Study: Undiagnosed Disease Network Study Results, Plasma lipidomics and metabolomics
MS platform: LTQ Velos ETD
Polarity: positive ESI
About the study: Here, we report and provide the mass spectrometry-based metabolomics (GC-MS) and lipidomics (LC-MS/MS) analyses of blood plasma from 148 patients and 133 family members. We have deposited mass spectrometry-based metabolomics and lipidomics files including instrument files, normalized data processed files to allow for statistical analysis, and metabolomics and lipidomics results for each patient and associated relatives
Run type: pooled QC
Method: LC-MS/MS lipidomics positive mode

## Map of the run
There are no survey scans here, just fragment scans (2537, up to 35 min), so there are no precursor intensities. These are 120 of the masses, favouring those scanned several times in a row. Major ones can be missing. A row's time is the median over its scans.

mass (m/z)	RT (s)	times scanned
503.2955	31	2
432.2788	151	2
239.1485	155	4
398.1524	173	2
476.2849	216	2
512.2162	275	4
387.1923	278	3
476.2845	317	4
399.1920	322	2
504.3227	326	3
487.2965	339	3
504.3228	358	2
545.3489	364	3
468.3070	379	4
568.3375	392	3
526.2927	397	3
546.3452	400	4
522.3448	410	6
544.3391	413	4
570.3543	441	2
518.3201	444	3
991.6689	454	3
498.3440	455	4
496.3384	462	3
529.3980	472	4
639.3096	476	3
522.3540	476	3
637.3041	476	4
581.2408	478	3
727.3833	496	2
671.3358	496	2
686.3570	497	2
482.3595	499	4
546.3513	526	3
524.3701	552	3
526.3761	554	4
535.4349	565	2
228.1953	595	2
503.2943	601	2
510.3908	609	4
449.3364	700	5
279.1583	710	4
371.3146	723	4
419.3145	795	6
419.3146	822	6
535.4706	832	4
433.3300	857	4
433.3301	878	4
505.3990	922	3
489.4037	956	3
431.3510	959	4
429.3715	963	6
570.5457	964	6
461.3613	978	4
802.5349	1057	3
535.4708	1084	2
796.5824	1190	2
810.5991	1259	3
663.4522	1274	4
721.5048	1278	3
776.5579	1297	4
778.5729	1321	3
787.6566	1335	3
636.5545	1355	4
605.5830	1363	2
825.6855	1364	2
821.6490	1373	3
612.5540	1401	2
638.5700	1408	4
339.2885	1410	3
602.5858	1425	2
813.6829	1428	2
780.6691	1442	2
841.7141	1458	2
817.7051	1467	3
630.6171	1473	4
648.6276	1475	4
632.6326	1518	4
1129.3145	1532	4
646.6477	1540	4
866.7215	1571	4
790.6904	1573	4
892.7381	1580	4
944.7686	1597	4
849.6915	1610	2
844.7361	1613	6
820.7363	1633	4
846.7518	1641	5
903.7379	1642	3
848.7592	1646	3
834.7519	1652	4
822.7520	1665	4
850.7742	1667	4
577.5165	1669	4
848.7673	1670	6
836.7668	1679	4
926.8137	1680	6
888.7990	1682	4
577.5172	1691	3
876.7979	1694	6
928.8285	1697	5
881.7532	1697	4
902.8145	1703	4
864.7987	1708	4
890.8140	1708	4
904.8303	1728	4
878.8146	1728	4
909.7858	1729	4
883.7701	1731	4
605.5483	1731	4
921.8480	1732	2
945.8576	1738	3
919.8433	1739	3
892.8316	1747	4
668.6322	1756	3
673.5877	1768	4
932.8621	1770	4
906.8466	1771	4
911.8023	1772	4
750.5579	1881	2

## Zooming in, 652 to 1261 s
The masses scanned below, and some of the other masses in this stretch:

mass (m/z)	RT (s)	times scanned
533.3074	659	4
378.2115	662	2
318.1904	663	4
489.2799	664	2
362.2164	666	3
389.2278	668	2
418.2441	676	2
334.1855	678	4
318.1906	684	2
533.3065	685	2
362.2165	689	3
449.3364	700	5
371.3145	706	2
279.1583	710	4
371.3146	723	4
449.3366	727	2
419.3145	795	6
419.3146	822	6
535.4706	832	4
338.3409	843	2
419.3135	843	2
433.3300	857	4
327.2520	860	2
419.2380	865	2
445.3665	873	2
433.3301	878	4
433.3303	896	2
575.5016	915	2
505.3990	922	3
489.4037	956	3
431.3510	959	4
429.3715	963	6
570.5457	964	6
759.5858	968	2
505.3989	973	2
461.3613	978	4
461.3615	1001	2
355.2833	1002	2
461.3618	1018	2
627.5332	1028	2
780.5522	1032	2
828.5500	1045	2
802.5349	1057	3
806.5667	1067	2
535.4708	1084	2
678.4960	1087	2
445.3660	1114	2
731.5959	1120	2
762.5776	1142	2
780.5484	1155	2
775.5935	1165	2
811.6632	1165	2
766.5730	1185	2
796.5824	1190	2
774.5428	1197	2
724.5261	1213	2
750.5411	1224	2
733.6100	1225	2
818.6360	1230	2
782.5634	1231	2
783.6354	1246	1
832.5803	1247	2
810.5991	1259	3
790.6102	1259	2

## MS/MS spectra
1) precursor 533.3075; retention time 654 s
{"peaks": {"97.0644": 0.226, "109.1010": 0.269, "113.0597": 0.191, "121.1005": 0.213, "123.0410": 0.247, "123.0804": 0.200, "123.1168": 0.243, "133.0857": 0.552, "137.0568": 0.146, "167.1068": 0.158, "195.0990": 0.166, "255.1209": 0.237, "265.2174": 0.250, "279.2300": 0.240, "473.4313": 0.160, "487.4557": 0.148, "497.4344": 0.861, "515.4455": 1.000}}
Best ion formula, uncertain: C30H45O8+. This spectrum alone may not be enough to confirm it.

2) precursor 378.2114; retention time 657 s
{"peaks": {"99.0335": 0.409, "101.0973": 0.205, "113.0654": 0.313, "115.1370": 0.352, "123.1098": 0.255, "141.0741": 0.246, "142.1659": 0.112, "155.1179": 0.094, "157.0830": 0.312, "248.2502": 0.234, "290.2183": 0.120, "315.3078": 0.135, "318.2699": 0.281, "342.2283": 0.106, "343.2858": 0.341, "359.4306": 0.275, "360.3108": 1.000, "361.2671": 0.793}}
Fragments with one fitting formula: 155.1179 C8H15N2O+. No formula scored well. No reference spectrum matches.

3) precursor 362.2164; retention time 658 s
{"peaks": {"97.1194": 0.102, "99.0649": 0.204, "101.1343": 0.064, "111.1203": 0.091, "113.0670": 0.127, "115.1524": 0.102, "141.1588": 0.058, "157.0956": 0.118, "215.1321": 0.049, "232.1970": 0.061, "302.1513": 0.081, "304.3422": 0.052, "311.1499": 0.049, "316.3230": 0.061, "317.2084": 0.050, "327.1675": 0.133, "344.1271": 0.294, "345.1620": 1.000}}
The ion is C17H32NO7+. A better scan would help confirm this.

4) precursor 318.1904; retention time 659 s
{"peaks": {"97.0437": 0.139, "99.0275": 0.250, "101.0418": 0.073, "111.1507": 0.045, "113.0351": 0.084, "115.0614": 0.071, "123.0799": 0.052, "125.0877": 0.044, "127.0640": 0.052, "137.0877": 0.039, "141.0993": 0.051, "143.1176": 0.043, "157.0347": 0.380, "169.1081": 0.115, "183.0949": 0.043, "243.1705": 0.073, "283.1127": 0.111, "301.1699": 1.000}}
The ion is C15H28NO6+. A better scan would help confirm this. Some main peaks are unassigned, so the spectrum may be mixed.

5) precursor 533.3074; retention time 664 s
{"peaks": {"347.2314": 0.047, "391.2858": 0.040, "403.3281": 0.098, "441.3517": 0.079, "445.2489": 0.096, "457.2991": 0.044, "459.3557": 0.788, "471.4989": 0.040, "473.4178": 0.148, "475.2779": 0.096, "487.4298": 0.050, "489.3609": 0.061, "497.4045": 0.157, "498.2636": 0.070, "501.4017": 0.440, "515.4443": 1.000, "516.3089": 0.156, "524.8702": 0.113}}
Best ion formula, uncertain: C28H46NaO8+. A better scan would help confirm this.

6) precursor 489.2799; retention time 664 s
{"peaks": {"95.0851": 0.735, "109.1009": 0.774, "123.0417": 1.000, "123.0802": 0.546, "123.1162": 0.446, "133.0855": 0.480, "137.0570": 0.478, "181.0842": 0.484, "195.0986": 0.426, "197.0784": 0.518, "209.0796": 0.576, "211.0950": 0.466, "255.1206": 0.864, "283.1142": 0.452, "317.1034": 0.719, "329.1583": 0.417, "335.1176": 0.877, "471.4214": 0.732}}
Fragments with one fitting formula: 123.1162 C9H15+, 123.0802 C8H11O+, 109.1009 C8H13+, 95.0851 C7H11+. No formula scored well. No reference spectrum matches.

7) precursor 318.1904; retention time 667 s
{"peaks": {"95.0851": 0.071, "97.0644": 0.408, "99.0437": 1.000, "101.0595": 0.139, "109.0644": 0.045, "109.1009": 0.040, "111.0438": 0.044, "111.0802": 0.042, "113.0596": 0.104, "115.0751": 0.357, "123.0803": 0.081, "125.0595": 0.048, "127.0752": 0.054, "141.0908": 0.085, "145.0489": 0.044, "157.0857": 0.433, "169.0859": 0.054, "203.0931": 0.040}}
Likely formula C15H24O6 ([M+NH4]+, ion C15H28NO6+).
Possible structures for C15H24O6 [M+NH4]+ (probability): 0.11 CC=COC1C(C2COC(C)(C)O2)OC2OC(C)(C)OC21; 0.89 none of these
Peak formulas, by exact mass: 95.0851 = C7H11+; 97.0644 = C6H9O+; 99.0437 = C5H7O2+; 101.0595 = C5H9O2+; 109.0644 = C7H9O+; 111.0438 = C6H7O2+; 111.0802 = C7H11O+; 113.0596 = C6H9O2+; 115.0751 = C6H11O2+; 123.0803 = C8H11O+; 125.0595 = C7H9O2+; 127.0752 = C7H11O2+; 141.0908 = C8H13O2+; 145.0489 = C6H9O4+; 157.0857 = C8H13O3+; 169.0859 = C9H13O3+

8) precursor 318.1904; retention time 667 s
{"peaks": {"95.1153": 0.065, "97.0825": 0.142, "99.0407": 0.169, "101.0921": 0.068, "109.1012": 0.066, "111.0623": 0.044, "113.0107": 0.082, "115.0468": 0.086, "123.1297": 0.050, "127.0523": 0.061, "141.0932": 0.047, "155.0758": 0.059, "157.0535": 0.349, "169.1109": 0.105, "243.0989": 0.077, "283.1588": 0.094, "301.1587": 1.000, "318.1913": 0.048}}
The ion is C15H28NO6+. A better scan would help confirm this. Some main peaks are unassigned, so the spectrum may be mixed.

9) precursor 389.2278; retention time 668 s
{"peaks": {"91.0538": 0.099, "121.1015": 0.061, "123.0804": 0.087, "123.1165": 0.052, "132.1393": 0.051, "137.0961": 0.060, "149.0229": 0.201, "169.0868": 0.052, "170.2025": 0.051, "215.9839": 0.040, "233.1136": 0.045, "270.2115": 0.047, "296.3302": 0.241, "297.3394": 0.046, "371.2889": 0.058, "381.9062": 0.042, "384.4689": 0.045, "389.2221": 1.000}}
Fragments with one fitting formula: 137.0961 C9H13O+, 123.1165 C9H15+, 123.0804 C8H11O+, 121.1015 C9H13+, 91.0538 C7H7+. Possible markers: 91.0538 (benzyl or tropylium). No formula scored well. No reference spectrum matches.

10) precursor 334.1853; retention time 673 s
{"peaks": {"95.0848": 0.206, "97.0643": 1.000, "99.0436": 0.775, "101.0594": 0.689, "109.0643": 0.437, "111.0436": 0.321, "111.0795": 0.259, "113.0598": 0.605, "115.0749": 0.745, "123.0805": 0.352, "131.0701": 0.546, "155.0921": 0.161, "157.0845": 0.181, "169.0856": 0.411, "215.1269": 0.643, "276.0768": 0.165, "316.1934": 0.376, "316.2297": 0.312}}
Best ion formula, uncertain: C15H28NO7+. This spectrum alone may not be enough to confirm it.
Peak formulas, by exact mass: 95.0848 = C7H11+; 97.0643 = C6H9O+; 99.0436 = C5H7O2+; 101.0594 = C5H9O2+; 109.0643 = C7H9O+; 111.0436 = C6H7O2+; 111.0795 = C7H11O+; 113.0598 = C6H9O2+; 115.0749 = C6H11O2+; 123.0805 = C8H11O+; 131.0701 = C6H11O3+; 169.0856 = C9H13O3+; 215.1269 = C11H19O4+

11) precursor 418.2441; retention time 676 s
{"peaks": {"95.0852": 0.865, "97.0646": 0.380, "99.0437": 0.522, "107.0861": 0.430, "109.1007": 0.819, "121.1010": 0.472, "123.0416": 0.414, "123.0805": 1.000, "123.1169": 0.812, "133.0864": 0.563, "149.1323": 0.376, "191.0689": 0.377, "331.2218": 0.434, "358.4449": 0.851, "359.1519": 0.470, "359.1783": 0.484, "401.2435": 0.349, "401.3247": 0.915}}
Fragments with one fitting formula: 149.1323 C11H17+, 133.0864 C6H13O3+, 123.1169 C9H15+, 123.0805 C8H11O+, 121.1010 C9H13+, 109.1007 C8H13+, 107.0861 C8H11+, 99.0437 C5H7O2+, 97.0646 C6H9O+, 95.0852 C7H11+. Possible markers: 133.0864 (polyethylene glycol unit). No formula scored well. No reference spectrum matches.

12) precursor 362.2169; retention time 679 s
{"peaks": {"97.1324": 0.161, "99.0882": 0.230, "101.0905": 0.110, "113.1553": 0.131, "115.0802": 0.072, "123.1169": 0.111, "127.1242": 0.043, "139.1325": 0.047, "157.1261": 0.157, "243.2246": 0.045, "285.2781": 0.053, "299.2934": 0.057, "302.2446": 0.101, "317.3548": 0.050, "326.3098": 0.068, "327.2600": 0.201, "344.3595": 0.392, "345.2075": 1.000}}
Best ion formula, uncertain: C17H32NO7+. A better scan would help confirm this. Some main peaks are unassigned, so the spectrum may be mixed.

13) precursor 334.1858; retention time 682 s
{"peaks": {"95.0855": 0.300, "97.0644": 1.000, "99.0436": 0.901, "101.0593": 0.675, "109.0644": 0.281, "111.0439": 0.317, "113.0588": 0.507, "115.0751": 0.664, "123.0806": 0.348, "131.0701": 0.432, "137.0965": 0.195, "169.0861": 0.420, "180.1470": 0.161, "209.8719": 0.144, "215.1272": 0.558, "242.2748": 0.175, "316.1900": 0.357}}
Candidate ion formulas, none certain: C15H28NO7+, score 0.79. If C15H28NO7+: fragments: 215.1272 C11H19O4+, 169.0861 C9H13O3+, 137.0965 C9H13O+, 131.0701 C6H11O3+, 123.0806 C8H11O+, 115.0751 C6H11O2+, 113.0588 C6H9O2+, 111.0439 C6H7O2+, 109.0644 C7H9O+, 101.0593 C5H9O2+, 99.0436 C5H7O2+, 97.0644 C6H9O+, 95.0855 C7H11+. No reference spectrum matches.

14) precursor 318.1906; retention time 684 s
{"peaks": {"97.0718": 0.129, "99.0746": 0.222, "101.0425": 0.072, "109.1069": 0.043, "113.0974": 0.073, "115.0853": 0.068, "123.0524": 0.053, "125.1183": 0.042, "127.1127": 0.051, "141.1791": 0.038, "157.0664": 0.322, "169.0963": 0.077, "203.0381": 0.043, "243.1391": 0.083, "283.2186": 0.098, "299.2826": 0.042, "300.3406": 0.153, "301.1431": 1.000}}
The ion is C15H28NO6+. A better scan would help confirm this. Some main peaks are unassigned, so the spectrum may be mixed.

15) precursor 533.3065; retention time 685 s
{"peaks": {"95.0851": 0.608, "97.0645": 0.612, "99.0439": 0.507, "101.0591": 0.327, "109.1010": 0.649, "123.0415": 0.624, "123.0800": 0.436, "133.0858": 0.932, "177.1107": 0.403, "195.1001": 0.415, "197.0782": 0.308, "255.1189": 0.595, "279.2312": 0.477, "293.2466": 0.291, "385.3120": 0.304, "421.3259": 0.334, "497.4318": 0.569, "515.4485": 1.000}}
Best ion formula, uncertain: C28H46NaO8+. A better scan would help confirm this.
Peak formulas, by exact mass: 95.0851 = C7H11+; 97.0645 = C6H9O+; 99.0439 = C5H7O2+; 101.0591 = C5H9O2+; 109.1010 = C8H13+; 123.0415 = C5H8NaO2+; 123.0800 = C8H11O+; 197.0782 = C8H14NaO4+; 255.1189 = C11H20NaO5+; 279.2312 = C18H31O2+; 293.2466 = C19H33O2+

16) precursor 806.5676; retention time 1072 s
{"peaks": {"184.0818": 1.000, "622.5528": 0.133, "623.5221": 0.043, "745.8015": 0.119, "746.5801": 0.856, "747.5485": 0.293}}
Best ion formula, uncertain: C46H81NO8P+.

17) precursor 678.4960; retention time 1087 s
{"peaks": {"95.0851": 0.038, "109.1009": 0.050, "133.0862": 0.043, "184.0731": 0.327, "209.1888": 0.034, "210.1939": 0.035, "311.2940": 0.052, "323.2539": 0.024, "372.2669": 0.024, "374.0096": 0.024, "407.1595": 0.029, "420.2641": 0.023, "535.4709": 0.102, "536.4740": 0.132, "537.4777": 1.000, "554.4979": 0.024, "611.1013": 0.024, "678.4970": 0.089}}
Best ion formula, uncertain: C36H71NO8P+. The selected precursor is its M+2 isotope peak.

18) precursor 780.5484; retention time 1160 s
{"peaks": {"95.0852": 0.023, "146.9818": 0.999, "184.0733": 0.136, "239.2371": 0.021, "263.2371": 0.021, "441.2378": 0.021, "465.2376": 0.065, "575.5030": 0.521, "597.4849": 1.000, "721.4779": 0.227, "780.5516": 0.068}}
Likely formula C42H80NO8P ([M+Na]+, ion C42H80NNaO8P+). Class: Glycerophospholipids.
Peak formulas, by exact mass: 146.9818 = C2H5NaO4P+; 465.2376 = C23H39NaO6P+; 575.5030 = C37H67O4+; 721.4779 = C39H71NaO8P+ (C3H9N lost); 780.5516 = C42H80NNaO8P+ precursor

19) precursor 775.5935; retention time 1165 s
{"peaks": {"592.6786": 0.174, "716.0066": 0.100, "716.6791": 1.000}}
Best ion formula, uncertain: C42H84N2O8P+. A better scan would help confirm this. Some main peaks are unassigned, so the spectrum may be mixed.

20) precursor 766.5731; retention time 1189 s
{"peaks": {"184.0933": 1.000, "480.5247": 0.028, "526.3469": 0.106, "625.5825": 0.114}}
Best ion formula, uncertain: C44H81NO7P+. A better scan would help confirm this.

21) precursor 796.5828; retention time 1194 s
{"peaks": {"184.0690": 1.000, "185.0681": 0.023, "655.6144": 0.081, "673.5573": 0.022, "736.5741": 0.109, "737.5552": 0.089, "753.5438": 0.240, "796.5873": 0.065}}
Best ion formula, uncertain: C45H83NO8P+.

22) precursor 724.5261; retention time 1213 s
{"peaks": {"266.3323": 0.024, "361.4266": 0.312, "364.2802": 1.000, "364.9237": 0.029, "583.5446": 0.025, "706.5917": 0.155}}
Best ion formula, uncertain: C41H75NO7P+. A better scan would help confirm this.

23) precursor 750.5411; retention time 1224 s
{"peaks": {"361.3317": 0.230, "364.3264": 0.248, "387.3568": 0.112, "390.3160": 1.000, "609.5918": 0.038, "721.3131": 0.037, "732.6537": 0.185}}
The ion is C43H77NO7P+. Class: Glycerophospholipids. A better scan would help confirm this.
Peak formulas, by exact mass: 361.3317 = C21H45O4+; 390.3160 = C28H40N+

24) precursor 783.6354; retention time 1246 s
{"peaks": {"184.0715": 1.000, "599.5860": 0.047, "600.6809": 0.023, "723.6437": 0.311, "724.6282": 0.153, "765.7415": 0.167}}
sphingomyelin; SM 40:3;O2; C45H87N2O6P; [M+H]+.

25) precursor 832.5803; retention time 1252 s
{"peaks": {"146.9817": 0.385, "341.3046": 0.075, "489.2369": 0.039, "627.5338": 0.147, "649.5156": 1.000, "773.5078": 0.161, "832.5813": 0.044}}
A weak lead: PC 38:4, C46H84NO8P, [M+Na]+.
Peak formulas, by exact mass: 146.9817 = C2H5NaO4P+; 341.3046 = C21H41O3+; 773.5078 = C43H75NaO8P+ (C3H9N lost); 832.5813 = C46H84NNaO8P+ precursor

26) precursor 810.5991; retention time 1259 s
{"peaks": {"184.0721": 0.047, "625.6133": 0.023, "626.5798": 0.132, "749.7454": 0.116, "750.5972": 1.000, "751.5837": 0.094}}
The ion is C46H85NO8P+.

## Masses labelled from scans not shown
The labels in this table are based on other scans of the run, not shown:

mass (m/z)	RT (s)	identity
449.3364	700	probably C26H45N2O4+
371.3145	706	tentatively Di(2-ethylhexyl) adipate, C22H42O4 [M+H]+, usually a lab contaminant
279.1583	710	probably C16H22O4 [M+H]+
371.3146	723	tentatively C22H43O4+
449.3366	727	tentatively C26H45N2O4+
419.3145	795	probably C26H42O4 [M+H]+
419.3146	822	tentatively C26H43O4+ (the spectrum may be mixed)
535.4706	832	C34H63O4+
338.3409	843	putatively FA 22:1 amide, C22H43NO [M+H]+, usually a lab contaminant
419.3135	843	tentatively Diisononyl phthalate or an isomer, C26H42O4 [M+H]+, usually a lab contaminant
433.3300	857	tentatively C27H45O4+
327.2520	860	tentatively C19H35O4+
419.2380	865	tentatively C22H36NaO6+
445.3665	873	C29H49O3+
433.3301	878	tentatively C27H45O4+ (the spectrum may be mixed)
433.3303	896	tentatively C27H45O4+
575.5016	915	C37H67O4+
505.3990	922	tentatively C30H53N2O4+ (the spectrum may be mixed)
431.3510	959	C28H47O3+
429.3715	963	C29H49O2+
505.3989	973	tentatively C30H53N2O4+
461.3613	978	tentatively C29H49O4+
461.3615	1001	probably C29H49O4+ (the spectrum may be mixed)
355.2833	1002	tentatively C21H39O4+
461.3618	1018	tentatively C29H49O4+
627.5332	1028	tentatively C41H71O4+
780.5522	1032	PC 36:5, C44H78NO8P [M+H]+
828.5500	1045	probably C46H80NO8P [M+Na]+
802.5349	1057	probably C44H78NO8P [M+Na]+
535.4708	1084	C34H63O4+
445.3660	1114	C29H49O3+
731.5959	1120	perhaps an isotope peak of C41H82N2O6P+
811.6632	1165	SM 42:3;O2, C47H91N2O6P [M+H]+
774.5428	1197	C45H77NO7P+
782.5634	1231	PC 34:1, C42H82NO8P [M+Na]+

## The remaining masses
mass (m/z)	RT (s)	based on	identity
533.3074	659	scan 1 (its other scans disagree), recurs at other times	tentatively C30H45O8+ (perhaps background, or a peak's tail)
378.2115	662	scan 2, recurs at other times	unassigned (perhaps background, or a peak's tail)
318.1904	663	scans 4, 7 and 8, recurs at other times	probably C15H24O6 [M+NH4]+ (perhaps background, or a peak's tail)
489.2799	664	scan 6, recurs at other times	unassigned (perhaps background, or a peak's tail)
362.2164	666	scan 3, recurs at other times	probably C17H32NO7+ (perhaps background, or a peak's tail)
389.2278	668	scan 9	unassigned
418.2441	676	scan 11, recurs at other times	unassigned (perhaps background, or a peak's tail)
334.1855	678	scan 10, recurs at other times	tentatively C15H28NO7+ (perhaps background, or a peak's tail)
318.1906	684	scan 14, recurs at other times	probably C15H28NO6+ (the spectrum may be mixed) (perhaps background, or a peak's tail)
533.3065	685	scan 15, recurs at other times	tentatively C28H46NaO8+ (perhaps background, or a peak's tail)
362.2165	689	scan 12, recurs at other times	tentatively C17H32NO7+ (the spectrum may be mixed) (perhaps background, or a peak's tail)
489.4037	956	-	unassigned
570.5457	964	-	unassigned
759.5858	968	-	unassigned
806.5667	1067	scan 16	tentatively C46H81NO8P+
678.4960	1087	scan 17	perhaps an isotope peak of C36H71NO8P+
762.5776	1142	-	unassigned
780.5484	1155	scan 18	probably C42H80NO8P [M+Na]+
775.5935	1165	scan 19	tentatively C42H84N2O8P+ (the spectrum may be mixed)
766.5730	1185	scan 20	tentatively C44H81NO7P+
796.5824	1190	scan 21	tentatively C45H83NO8P+
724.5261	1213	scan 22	tentatively C41H75NO7P+
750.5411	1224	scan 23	probably C43H77NO7P+
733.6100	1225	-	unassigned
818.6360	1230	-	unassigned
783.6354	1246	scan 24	SM 40:3;O2, C45H87N2O6P [M+H]+
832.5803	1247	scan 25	tentatively PC 38:4, C46H84NO8P [M+Na]+
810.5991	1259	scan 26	probably C46H85NO8P+
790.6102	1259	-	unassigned